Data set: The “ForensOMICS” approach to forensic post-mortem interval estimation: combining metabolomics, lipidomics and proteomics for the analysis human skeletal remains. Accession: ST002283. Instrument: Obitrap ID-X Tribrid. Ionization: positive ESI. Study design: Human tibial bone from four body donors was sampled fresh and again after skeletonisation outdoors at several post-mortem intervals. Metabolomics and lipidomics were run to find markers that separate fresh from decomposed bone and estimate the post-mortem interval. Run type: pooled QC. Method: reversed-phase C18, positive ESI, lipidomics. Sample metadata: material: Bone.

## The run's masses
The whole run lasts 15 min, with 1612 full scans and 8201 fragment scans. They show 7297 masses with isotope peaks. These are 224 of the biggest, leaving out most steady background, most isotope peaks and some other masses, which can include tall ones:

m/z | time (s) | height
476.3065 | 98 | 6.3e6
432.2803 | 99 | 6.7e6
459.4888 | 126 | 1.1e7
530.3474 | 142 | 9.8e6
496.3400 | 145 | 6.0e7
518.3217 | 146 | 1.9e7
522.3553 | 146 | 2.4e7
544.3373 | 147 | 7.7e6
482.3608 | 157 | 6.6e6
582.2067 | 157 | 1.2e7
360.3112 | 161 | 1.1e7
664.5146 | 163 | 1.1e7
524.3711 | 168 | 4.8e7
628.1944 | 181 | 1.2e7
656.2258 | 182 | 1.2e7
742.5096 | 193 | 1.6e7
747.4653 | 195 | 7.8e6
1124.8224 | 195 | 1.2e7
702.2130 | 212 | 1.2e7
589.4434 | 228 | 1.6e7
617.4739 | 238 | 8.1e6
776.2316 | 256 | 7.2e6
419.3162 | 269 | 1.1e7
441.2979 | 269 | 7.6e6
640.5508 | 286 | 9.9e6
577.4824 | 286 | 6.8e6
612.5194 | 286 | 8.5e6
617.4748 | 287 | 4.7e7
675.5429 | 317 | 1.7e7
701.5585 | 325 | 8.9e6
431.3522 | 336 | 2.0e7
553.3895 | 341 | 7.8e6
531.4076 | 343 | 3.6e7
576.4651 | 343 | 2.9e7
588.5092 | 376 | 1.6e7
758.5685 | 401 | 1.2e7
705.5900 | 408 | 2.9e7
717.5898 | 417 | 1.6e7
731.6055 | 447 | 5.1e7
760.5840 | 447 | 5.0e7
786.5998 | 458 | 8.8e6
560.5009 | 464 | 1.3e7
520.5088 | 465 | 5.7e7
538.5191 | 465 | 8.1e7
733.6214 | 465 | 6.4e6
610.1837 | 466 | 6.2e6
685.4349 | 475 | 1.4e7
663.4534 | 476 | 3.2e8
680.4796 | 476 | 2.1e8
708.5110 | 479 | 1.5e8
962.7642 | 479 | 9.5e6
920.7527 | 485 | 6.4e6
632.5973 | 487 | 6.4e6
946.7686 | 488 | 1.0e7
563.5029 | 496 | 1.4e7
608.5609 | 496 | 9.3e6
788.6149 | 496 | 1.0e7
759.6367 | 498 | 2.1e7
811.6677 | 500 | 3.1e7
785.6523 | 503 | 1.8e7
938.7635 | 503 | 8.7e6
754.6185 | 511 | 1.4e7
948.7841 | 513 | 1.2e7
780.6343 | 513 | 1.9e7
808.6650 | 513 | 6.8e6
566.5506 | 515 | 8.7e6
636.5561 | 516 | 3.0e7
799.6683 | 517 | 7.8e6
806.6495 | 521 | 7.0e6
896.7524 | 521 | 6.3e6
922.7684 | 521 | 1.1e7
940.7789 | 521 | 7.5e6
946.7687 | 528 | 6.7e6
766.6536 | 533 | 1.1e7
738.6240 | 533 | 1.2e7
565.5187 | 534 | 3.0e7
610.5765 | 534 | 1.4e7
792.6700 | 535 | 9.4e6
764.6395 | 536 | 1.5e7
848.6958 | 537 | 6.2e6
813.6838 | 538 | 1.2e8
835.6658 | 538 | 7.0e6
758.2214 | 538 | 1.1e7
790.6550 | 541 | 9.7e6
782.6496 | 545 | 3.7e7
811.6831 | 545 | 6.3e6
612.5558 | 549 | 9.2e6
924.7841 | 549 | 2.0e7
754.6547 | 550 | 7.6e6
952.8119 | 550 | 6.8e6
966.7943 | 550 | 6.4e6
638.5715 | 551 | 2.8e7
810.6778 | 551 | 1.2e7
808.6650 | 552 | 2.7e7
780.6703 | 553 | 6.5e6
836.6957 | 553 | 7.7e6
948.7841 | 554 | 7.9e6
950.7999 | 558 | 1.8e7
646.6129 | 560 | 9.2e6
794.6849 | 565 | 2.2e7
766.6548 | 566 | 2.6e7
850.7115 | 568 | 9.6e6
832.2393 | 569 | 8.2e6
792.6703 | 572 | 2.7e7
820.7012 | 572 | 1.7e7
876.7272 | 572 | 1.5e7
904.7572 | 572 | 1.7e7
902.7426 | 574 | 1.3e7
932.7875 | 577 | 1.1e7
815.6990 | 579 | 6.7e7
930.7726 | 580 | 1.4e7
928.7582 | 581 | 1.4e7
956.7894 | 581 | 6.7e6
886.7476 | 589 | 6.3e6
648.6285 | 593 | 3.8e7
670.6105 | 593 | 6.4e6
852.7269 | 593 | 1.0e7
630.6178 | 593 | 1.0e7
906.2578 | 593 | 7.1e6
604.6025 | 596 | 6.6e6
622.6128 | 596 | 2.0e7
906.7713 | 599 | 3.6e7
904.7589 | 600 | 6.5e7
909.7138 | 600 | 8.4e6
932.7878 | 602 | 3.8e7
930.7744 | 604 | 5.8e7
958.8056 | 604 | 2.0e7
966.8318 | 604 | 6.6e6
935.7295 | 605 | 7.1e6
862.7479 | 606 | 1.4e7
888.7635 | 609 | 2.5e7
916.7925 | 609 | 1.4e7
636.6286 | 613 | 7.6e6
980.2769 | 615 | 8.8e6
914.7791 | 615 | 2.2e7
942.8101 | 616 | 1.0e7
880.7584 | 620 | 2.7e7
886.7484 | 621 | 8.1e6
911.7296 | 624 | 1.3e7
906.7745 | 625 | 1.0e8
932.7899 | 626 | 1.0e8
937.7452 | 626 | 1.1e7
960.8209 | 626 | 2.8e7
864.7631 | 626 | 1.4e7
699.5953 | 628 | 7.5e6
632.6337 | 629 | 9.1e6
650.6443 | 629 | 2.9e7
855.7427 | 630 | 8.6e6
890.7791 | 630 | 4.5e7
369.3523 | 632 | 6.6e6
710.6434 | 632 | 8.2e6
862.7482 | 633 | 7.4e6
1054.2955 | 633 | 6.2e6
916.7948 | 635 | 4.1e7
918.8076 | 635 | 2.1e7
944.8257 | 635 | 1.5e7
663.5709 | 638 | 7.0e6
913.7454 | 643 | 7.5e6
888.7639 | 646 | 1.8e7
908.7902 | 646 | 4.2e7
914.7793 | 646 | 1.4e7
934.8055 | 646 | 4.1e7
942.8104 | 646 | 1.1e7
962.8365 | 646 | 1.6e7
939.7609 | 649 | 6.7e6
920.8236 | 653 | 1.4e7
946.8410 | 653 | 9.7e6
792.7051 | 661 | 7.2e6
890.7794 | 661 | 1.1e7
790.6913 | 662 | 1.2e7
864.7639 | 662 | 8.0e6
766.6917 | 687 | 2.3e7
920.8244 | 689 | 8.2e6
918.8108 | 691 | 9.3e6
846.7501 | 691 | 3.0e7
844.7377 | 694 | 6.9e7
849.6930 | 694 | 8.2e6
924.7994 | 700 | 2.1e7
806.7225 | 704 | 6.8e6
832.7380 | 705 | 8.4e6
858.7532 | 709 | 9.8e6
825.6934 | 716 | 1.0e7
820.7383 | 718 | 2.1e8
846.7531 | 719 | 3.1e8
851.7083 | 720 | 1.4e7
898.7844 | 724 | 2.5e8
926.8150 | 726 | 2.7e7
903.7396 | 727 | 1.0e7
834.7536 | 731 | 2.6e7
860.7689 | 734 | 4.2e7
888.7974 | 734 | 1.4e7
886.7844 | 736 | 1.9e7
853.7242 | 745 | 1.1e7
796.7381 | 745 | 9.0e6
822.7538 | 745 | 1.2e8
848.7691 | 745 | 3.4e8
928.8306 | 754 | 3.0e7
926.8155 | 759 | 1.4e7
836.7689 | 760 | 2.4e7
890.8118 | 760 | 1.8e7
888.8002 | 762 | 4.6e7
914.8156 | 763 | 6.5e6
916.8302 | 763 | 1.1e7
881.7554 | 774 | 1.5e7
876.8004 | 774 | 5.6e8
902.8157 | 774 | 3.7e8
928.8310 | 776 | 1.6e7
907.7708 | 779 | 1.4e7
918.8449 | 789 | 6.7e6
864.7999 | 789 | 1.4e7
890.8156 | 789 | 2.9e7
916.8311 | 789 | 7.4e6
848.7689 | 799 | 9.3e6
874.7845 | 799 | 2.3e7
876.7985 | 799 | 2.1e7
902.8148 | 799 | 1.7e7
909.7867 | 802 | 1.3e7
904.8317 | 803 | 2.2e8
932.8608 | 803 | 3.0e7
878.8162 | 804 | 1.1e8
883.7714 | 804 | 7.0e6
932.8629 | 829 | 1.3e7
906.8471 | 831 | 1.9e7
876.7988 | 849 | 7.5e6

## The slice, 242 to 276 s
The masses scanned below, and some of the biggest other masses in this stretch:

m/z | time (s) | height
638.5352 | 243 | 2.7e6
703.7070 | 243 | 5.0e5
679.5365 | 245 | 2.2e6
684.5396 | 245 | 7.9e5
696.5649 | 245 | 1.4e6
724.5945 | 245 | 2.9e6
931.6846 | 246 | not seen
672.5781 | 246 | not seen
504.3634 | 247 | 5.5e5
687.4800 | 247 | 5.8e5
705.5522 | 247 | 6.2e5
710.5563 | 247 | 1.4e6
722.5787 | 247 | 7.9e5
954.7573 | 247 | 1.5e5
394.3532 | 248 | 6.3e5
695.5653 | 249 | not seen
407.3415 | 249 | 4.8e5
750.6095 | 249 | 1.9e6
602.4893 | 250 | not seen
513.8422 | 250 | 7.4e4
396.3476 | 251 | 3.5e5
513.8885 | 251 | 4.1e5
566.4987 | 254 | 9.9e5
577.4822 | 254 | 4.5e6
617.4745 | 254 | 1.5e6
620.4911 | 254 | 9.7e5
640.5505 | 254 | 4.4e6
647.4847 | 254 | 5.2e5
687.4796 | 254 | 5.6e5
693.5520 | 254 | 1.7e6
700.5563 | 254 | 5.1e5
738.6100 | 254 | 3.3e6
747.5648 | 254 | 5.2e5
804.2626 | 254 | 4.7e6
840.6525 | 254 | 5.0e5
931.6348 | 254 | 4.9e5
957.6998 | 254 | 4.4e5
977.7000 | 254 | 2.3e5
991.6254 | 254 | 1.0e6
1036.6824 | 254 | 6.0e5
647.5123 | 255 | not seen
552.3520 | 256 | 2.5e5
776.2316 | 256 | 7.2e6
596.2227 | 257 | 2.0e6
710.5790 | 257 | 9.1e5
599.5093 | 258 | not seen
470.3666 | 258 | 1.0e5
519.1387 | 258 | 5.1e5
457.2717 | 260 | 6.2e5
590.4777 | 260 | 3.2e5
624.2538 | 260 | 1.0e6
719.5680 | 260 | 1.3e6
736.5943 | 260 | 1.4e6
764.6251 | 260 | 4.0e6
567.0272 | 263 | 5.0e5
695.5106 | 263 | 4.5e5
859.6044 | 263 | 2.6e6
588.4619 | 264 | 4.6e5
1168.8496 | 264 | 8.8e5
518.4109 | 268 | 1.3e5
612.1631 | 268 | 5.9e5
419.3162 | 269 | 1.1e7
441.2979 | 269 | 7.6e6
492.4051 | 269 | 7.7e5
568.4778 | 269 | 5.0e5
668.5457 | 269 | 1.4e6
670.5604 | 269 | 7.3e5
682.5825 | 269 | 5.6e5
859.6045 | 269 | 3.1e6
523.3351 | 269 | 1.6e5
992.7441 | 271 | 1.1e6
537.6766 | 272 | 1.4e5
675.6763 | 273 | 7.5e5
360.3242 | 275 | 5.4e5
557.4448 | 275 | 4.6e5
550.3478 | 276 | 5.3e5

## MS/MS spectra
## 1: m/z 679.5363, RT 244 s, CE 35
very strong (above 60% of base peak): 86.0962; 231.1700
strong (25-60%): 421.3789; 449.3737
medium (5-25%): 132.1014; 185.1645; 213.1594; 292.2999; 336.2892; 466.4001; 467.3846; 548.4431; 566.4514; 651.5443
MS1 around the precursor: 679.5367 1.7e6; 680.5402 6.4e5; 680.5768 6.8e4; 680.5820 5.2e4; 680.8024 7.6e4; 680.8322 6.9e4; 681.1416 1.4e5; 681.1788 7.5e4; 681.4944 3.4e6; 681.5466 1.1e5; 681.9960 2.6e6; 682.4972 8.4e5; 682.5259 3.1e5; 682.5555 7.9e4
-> Assigned ions: 449.3737 C27H49N2O3+, 231.1700 C11H23N2O3+, 86.0962 C5H12N+. Tentative composition C38H71N4O6+. (p = 0.80)

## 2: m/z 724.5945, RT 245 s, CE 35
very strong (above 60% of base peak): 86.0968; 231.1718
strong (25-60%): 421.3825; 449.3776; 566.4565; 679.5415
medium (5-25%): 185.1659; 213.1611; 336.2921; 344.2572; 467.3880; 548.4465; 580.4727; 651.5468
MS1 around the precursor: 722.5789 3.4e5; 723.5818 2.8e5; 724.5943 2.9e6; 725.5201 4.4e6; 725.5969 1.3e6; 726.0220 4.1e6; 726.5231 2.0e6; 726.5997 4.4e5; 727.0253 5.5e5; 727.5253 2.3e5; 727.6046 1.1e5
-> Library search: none. No formula scored well. Low-mass fragments fit 86.0968 C5H12N+.

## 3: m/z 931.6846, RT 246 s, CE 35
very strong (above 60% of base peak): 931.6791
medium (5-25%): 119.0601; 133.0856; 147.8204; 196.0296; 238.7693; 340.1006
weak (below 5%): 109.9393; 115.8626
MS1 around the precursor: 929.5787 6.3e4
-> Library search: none. No formula scored well. Low-mass fragments fit 119.0601 C7H7N2+.

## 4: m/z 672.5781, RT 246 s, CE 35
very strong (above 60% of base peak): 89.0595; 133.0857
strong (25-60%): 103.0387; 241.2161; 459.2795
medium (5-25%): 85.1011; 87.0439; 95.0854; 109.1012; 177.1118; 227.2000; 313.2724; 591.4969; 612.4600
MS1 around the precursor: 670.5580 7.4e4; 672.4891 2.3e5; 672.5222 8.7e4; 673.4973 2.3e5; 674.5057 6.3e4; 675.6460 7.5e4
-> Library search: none. No formula scored well. Low-mass fragments fit 109.1012 C8H13+, 103.0387 C4H7O3+, 89.0595 C4H9O2+, 87.0439 C4H7O2+, 85.1011 C6H13+.

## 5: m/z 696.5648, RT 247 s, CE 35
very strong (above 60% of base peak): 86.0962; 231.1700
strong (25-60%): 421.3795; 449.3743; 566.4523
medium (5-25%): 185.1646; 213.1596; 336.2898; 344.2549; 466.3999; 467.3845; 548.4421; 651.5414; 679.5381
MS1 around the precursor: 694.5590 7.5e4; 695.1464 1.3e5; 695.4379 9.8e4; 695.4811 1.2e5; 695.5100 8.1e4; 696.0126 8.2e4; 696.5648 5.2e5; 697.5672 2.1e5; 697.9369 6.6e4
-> Assigned ions: 679.5381 C38H71N4O6+, 566.4523 C32H60N3O5+, 449.3743 C27H49N2O3+, 421.3795 C26H49N2O2+, 231.1700 C11H23N2O3+, 86.0962 C5H12N+. C38H74N5O6+; most likely C38H70N4O6 as [M+NH4]+. No structure assigned. (p = 0.90)

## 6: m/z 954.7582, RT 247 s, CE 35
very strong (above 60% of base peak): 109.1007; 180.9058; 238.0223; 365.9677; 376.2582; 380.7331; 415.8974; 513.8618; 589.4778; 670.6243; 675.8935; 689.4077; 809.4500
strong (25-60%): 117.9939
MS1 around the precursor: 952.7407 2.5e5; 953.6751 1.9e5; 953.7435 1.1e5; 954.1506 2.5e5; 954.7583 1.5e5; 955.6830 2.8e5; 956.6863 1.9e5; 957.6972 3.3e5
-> Tentative composition C62H100NO6+. This scan alone may not settle the call. The spectrum may be mixed.

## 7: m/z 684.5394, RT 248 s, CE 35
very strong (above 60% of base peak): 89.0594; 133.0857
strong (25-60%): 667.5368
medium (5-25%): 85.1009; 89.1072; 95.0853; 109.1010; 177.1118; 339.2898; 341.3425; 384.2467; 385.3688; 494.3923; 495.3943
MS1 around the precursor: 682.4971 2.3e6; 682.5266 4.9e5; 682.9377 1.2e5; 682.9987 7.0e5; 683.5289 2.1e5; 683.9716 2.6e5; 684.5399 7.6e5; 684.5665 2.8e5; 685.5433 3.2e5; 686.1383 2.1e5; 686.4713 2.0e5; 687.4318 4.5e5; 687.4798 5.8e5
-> Tentative composition C39H74NO8+. This scan alone may not settle the call. (p = 0.72)

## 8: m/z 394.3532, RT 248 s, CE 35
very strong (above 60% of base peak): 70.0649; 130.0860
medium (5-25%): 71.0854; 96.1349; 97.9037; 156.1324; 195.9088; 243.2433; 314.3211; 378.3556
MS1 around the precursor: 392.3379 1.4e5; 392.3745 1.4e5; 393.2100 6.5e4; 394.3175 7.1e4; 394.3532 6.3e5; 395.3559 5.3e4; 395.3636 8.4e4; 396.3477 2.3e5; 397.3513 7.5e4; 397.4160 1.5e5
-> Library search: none. No formula scored well. Low-mass fragments fit 130.0860 C6H12NO2+, 71.0854 C5H11+, 70.0649 C4H8N+.

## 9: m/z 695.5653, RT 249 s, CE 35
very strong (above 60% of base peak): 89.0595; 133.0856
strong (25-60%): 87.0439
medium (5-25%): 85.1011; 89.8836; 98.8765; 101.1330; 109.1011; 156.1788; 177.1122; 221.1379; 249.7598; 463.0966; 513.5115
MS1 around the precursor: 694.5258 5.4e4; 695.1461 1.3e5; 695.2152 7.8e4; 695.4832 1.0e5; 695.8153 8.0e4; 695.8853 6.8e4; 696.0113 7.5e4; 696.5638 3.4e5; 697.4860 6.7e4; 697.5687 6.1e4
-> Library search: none. Candidate ion formulas, none certain: C38H79O10+, score 0.42. Low-mass fragments fit 109.1011 C8H13+, 89.0595 C4H9O2+, 87.0439 C4H7O2+, 85.1011 C6H13+.

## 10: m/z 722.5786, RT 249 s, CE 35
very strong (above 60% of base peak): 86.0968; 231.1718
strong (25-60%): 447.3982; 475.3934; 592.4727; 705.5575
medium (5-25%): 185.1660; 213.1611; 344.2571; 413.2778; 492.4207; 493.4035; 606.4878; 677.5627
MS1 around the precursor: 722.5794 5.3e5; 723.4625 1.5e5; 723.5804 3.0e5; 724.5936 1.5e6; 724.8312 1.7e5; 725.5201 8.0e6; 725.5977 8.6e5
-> Assigned ions: 344.2571 C22H34NO2+, 86.0968 C5H12N+. C40H76N5O6+; most likely C40H72N4O6 as [M+NH4]+. No structure assigned. (p = 0.73)

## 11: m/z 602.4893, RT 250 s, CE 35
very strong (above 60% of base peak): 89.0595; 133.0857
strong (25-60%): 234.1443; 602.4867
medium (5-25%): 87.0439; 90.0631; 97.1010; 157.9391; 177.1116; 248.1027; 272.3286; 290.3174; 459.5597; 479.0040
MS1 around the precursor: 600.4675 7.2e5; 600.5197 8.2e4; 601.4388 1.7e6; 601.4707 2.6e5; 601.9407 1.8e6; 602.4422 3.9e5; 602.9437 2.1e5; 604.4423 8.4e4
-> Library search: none. No formula scored well. Low-mass fragments fit 97.1010 C7H13+, 89.0595 C4H9O2+, 87.0439 C4H7O2+.

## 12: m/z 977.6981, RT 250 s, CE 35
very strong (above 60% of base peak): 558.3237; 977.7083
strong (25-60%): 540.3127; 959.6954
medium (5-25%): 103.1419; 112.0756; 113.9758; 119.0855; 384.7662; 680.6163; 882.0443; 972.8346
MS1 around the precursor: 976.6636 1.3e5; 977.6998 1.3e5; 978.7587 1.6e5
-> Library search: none. No formula scored well. Low-mass fragments fit 119.0855 C9H11+, 112.0756 C6H10NO+.

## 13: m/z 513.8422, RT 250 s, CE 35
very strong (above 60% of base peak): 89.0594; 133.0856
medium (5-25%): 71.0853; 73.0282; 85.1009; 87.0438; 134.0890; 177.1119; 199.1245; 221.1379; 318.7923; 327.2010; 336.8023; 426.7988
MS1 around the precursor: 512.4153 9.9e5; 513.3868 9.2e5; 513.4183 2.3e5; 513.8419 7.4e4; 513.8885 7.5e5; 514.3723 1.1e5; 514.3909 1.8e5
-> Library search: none. No formula scored well. Low-mass fragments fit 89.0594 C4H9O2+, 87.0438 C4H7O2+, 85.1009 C6H13+, 73.0282 C3H5O2+, 71.0853 C5H11+. The spectrum may be mixed.

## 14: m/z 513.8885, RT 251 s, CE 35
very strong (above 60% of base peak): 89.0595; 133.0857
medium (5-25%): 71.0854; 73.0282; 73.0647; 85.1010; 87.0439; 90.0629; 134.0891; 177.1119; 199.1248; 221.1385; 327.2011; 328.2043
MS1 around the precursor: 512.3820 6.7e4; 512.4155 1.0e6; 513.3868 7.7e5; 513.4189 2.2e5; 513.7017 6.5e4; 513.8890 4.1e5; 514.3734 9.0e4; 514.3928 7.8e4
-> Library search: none. No formula scored well. Low-mass fragments fit 89.0595 C4H9O2+, 87.0439 C4H7O2+, 85.1010 C6H13+, 73.0282 C3H5O2+, 71.0854 C5H11+. The spectrum may be mixed.

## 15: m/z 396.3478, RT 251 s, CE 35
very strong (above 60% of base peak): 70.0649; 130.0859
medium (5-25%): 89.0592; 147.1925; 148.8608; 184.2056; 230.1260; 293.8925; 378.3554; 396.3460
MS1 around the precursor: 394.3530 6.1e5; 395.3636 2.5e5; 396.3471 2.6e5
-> Tentative composition C24H46NO3+. This scan alone may not settle the call. (p = 0.70).
Structure candidates for C24H45NO3 [M+H]+, most likely first:
  CCCCCCCCCCCCCCOC(=O)C1CCCN1C(=O)CCCC (0.10)
  none of these (0.90)

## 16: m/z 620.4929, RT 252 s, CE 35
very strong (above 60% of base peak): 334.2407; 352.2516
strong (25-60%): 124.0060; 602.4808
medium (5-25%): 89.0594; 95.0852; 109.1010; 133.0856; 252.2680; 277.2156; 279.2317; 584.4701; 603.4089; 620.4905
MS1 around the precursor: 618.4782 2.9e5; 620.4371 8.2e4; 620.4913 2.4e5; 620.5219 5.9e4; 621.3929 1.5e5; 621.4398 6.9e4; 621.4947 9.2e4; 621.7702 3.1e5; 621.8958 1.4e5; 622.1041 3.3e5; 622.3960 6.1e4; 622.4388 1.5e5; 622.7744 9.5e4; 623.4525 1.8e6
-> C34H70NO6S+; most likely C34H69NO6S as [M+H]+. No structure assigned. (p = 0.96) Likely class: Fatty Acyls.

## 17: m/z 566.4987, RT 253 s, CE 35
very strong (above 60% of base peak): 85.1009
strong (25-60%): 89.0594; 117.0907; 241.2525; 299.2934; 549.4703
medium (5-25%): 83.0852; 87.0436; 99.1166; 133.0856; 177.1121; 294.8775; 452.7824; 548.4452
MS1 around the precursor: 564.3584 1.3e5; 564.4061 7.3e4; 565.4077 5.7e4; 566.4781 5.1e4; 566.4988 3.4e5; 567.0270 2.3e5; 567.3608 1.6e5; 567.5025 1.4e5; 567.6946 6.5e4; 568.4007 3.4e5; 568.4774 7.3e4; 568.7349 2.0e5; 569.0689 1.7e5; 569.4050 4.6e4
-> Fragment formulas: 299.2934 C19H39O2+, 241.2525 C16H33O+, 117.0907 C6H13O2+, 85.1009 C6H13+. C31H68NO7+; most likely C31H64O7 as [M+NH4]+. No structure assigned. (p = 0.90). Likely class: Organooxygen compounds.
Structure candidates for C31H64O7 [M+NH4]+, most likely first:
  CCCCCCCCCCCCCOCC(C)OCC(C)OCC(C)OCC(C)OCC(C)OCC(C)O (in silico) (0.18)
  none of these (0.82)

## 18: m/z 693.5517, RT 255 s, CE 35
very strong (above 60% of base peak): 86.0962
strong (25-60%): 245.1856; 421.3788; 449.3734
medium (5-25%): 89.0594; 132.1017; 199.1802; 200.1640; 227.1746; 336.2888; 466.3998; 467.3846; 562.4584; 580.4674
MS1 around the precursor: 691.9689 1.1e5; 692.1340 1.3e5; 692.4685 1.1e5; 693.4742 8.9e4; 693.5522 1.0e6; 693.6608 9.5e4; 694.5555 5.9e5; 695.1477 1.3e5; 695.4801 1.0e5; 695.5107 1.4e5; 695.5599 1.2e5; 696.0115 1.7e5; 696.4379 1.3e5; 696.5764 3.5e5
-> C39H73N4O6+; most likely C39H72N4O6 as [M+H]+. No structure assigned. (p = 0.93) Likely class: Peptidomimetics.

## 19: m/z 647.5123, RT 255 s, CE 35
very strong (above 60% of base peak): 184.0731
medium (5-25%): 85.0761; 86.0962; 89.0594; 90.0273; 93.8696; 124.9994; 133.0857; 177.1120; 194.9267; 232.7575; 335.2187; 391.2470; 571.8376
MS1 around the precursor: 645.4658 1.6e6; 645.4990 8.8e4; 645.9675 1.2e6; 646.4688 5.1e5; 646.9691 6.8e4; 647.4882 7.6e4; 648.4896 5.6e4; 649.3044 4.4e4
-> Fragments are those of a sphingomyelin. Mass fits SM 30:1;O2, C35H71N2O6P, as [M+H]+.

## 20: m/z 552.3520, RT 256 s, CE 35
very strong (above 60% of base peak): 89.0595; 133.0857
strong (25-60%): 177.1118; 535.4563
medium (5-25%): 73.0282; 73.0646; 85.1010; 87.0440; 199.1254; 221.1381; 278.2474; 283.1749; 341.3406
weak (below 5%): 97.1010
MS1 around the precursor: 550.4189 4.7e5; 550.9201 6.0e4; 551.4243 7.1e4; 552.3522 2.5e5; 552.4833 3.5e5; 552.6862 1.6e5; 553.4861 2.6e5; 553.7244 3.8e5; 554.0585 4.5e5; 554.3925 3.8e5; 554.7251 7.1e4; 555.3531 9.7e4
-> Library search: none. No formula scored well. Low-mass fragments fit 89.0595 C4H9O2+, 87.0440 C4H7O2+, 85.1010 C6H13+, 73.0646 C4H9O+, 73.0282 C3H5O2+. The spectrum may be mixed.

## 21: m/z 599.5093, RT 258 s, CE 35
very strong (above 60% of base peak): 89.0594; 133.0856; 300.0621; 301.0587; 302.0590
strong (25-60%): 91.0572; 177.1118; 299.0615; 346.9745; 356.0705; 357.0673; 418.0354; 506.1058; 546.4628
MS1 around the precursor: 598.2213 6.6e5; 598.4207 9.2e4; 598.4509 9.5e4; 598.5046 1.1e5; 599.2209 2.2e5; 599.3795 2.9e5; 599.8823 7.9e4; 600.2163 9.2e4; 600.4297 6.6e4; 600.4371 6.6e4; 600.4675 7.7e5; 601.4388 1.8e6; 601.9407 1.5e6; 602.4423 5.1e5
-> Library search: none. No formula scored well. Low-mass fragments fit 89.0594 C4H9O2+.

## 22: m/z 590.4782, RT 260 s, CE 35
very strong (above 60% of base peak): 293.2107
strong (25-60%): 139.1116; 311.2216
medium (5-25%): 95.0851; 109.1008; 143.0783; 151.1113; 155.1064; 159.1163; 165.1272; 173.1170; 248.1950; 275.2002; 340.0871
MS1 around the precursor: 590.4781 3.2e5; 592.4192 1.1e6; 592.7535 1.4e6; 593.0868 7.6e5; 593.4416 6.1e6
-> Tentative composition C36H64NO5+. This scan alone may not settle the call. (p = 0.70).
Structure candidates for C36H60O5 [M+NH4]+, most likely first:
  Cc1c(C)c2c(c(C)c1OC(=O)CC(=O)OC(C)(C)C)CCC(C)(CCCC(C)CCCC(C)CCCC(C)C)O2 (0.34)
  none of these (0.66)

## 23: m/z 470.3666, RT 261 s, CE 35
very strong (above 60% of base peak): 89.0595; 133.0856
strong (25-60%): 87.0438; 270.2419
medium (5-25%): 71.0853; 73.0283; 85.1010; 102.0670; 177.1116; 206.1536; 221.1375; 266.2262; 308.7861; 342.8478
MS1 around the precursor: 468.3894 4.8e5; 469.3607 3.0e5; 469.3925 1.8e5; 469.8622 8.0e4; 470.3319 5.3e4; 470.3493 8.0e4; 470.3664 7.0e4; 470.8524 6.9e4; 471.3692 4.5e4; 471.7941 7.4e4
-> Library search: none. No formula scored well. Low-mass fragments fit 89.0595 C4H9O2+, 87.0438 C4H7O2+, 85.1010 C6H13+, 73.0283 C3H5O2+, 71.0853 C5H11+. The spectrum may be mixed.

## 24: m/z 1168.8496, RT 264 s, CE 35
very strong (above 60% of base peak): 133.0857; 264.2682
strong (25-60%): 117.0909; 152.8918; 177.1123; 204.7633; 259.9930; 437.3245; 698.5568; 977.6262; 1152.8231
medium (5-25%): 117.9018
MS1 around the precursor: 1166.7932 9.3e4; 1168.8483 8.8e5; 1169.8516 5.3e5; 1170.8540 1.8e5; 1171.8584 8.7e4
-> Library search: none. No formula scored well. Low-mass fragments fit 117.0909 C6H13O2+.

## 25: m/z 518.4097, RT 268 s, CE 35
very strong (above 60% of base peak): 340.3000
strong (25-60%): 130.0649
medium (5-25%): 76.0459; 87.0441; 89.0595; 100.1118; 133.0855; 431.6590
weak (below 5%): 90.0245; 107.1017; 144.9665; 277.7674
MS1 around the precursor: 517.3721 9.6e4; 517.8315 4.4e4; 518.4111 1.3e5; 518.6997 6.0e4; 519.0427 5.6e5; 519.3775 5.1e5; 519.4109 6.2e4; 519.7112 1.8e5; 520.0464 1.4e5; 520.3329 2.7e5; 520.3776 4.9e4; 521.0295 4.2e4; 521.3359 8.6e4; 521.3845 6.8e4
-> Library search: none. No formula scored well. Low-mass fragments fit 130.0649 C9H8N+, 100.1118 C6H14N+, 89.0595 C4H9O2+, 87.0441 C4H7O2+. The spectrum may be mixed.

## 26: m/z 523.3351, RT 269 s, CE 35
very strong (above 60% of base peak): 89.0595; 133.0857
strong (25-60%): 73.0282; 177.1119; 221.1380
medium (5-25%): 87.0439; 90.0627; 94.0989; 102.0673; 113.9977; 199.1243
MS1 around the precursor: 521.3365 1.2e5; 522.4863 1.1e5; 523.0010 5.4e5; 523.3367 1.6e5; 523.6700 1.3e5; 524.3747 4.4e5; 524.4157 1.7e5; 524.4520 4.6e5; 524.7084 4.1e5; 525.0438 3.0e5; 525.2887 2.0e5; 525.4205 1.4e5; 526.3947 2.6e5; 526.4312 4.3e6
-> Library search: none. No formula scored well. Low-mass fragments fit 89.0595 C4H9O2+, 87.0439 C4H7O2+, 73.0282 C3H5O2+. The spectrum may be mixed.

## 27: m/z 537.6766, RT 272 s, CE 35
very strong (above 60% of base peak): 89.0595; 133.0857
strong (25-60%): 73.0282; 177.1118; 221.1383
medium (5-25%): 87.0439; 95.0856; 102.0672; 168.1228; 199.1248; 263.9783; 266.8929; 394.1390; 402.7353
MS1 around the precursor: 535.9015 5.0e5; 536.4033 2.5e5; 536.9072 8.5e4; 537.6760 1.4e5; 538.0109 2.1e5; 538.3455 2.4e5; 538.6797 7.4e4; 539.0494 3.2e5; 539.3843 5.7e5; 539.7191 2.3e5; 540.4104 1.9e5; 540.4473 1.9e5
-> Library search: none. No formula scored well. Low-mass fragments fit 95.0856 C7H11+, 89.0595 C4H9O2+, 87.0439 C4H7O2+, 73.0282 C3H5O2+. The spectrum may be mixed.

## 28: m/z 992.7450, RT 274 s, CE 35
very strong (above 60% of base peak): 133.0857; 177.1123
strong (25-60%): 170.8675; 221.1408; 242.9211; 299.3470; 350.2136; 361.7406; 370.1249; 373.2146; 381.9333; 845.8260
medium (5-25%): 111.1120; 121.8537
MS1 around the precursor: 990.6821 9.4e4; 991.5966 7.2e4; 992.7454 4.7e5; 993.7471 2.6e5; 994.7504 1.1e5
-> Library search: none. No formula scored well.

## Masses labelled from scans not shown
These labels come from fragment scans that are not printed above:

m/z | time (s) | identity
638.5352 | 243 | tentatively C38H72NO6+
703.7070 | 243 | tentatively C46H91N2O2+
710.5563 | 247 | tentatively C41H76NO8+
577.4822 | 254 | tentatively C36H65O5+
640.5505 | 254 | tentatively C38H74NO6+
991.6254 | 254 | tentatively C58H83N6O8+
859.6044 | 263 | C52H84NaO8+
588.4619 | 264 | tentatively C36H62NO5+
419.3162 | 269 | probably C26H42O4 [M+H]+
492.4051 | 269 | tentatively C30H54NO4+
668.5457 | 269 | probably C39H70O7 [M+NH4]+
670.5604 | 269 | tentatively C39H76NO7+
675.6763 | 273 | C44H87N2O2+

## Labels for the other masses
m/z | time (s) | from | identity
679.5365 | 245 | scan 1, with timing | probably [M+H]+ of the molecule that gives 696.5649 (C38H70N4O6)
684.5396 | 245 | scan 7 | tentatively C39H74NO8+
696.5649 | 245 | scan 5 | probably C38H70N4O6 [M+NH4]+
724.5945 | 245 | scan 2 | unassigned
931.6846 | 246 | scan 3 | unassigned
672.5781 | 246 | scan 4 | unassigned
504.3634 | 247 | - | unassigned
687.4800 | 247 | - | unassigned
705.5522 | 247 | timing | probably [M+H]+ of the molecule that gives 722.5787 (C40H72N4O6)
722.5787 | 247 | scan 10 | probably C40H72N4O6 [M+NH4]+
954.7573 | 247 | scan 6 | tentatively C62H100NO6+ (the spectrum may be mixed)
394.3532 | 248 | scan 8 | unassigned
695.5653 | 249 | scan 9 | unassigned
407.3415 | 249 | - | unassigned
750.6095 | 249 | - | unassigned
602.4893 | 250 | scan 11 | unassigned
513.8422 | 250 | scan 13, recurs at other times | unassigned (perhaps background, or a peak's tail)
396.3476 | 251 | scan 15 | tentatively C24H46NO3+
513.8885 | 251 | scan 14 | unassigned
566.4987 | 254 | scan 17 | probably C31H64O7 [M+NH4]+
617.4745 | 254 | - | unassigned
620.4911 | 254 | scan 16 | probably C34H69NO6S [M+H]+
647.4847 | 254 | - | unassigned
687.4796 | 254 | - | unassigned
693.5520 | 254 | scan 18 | probably C39H72N4O6 [M+H]+
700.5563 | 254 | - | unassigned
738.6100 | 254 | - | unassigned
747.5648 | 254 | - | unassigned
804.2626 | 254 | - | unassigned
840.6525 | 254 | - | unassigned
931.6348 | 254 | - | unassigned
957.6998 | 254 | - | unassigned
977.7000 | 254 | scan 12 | unassigned
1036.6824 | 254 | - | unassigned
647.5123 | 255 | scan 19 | SM 30:1;O2, C35H71N2O6P [M+H]+ (not in the survey scan, so doubtful)
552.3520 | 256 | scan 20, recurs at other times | unassigned (perhaps background, or a peak's tail)
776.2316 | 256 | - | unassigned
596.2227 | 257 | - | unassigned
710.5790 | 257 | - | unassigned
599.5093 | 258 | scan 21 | unassigned
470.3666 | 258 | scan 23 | unassigned
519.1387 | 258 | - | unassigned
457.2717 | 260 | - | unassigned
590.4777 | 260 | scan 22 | tentatively C36H64NO5+
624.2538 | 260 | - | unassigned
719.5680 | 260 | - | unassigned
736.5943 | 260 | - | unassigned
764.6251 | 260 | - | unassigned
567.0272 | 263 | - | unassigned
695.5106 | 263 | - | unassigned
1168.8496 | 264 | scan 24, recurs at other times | unassigned (perhaps background, or a peak's tail)
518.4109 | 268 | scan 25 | unassigned
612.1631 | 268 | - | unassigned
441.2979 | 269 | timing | probably [M+Na]+ of the molecule that gives 419.3162 (C26H42O4)
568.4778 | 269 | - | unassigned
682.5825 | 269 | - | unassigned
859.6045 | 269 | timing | probably [2M+Na]+ of the molecule that gives 419.3162 (C26H42O4)
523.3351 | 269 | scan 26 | unassigned
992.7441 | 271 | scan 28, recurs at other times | unassigned (perhaps background, or a peak's tail)
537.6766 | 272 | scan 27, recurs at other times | unassigned (perhaps background, or a peak's tail)
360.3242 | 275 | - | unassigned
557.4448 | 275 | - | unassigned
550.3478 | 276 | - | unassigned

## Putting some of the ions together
- At 245 s, 2 masses probably come from one molecule, C38H70N4O6: 696.5649 [M+NH4]+ and 679.5365 [M+H]+.
- At 247 s, 2 masses probably come from one molecule, C40H72N4O6: 722.5787 [M+NH4]+ and 705.5522 [M+H]+.
- At 269 s, 3 masses probably come from one molecule, C26H42O4: 419.3162 [M+H]+, 441.2979 [M+Na]+ and 859.6045 [2M+Na]+.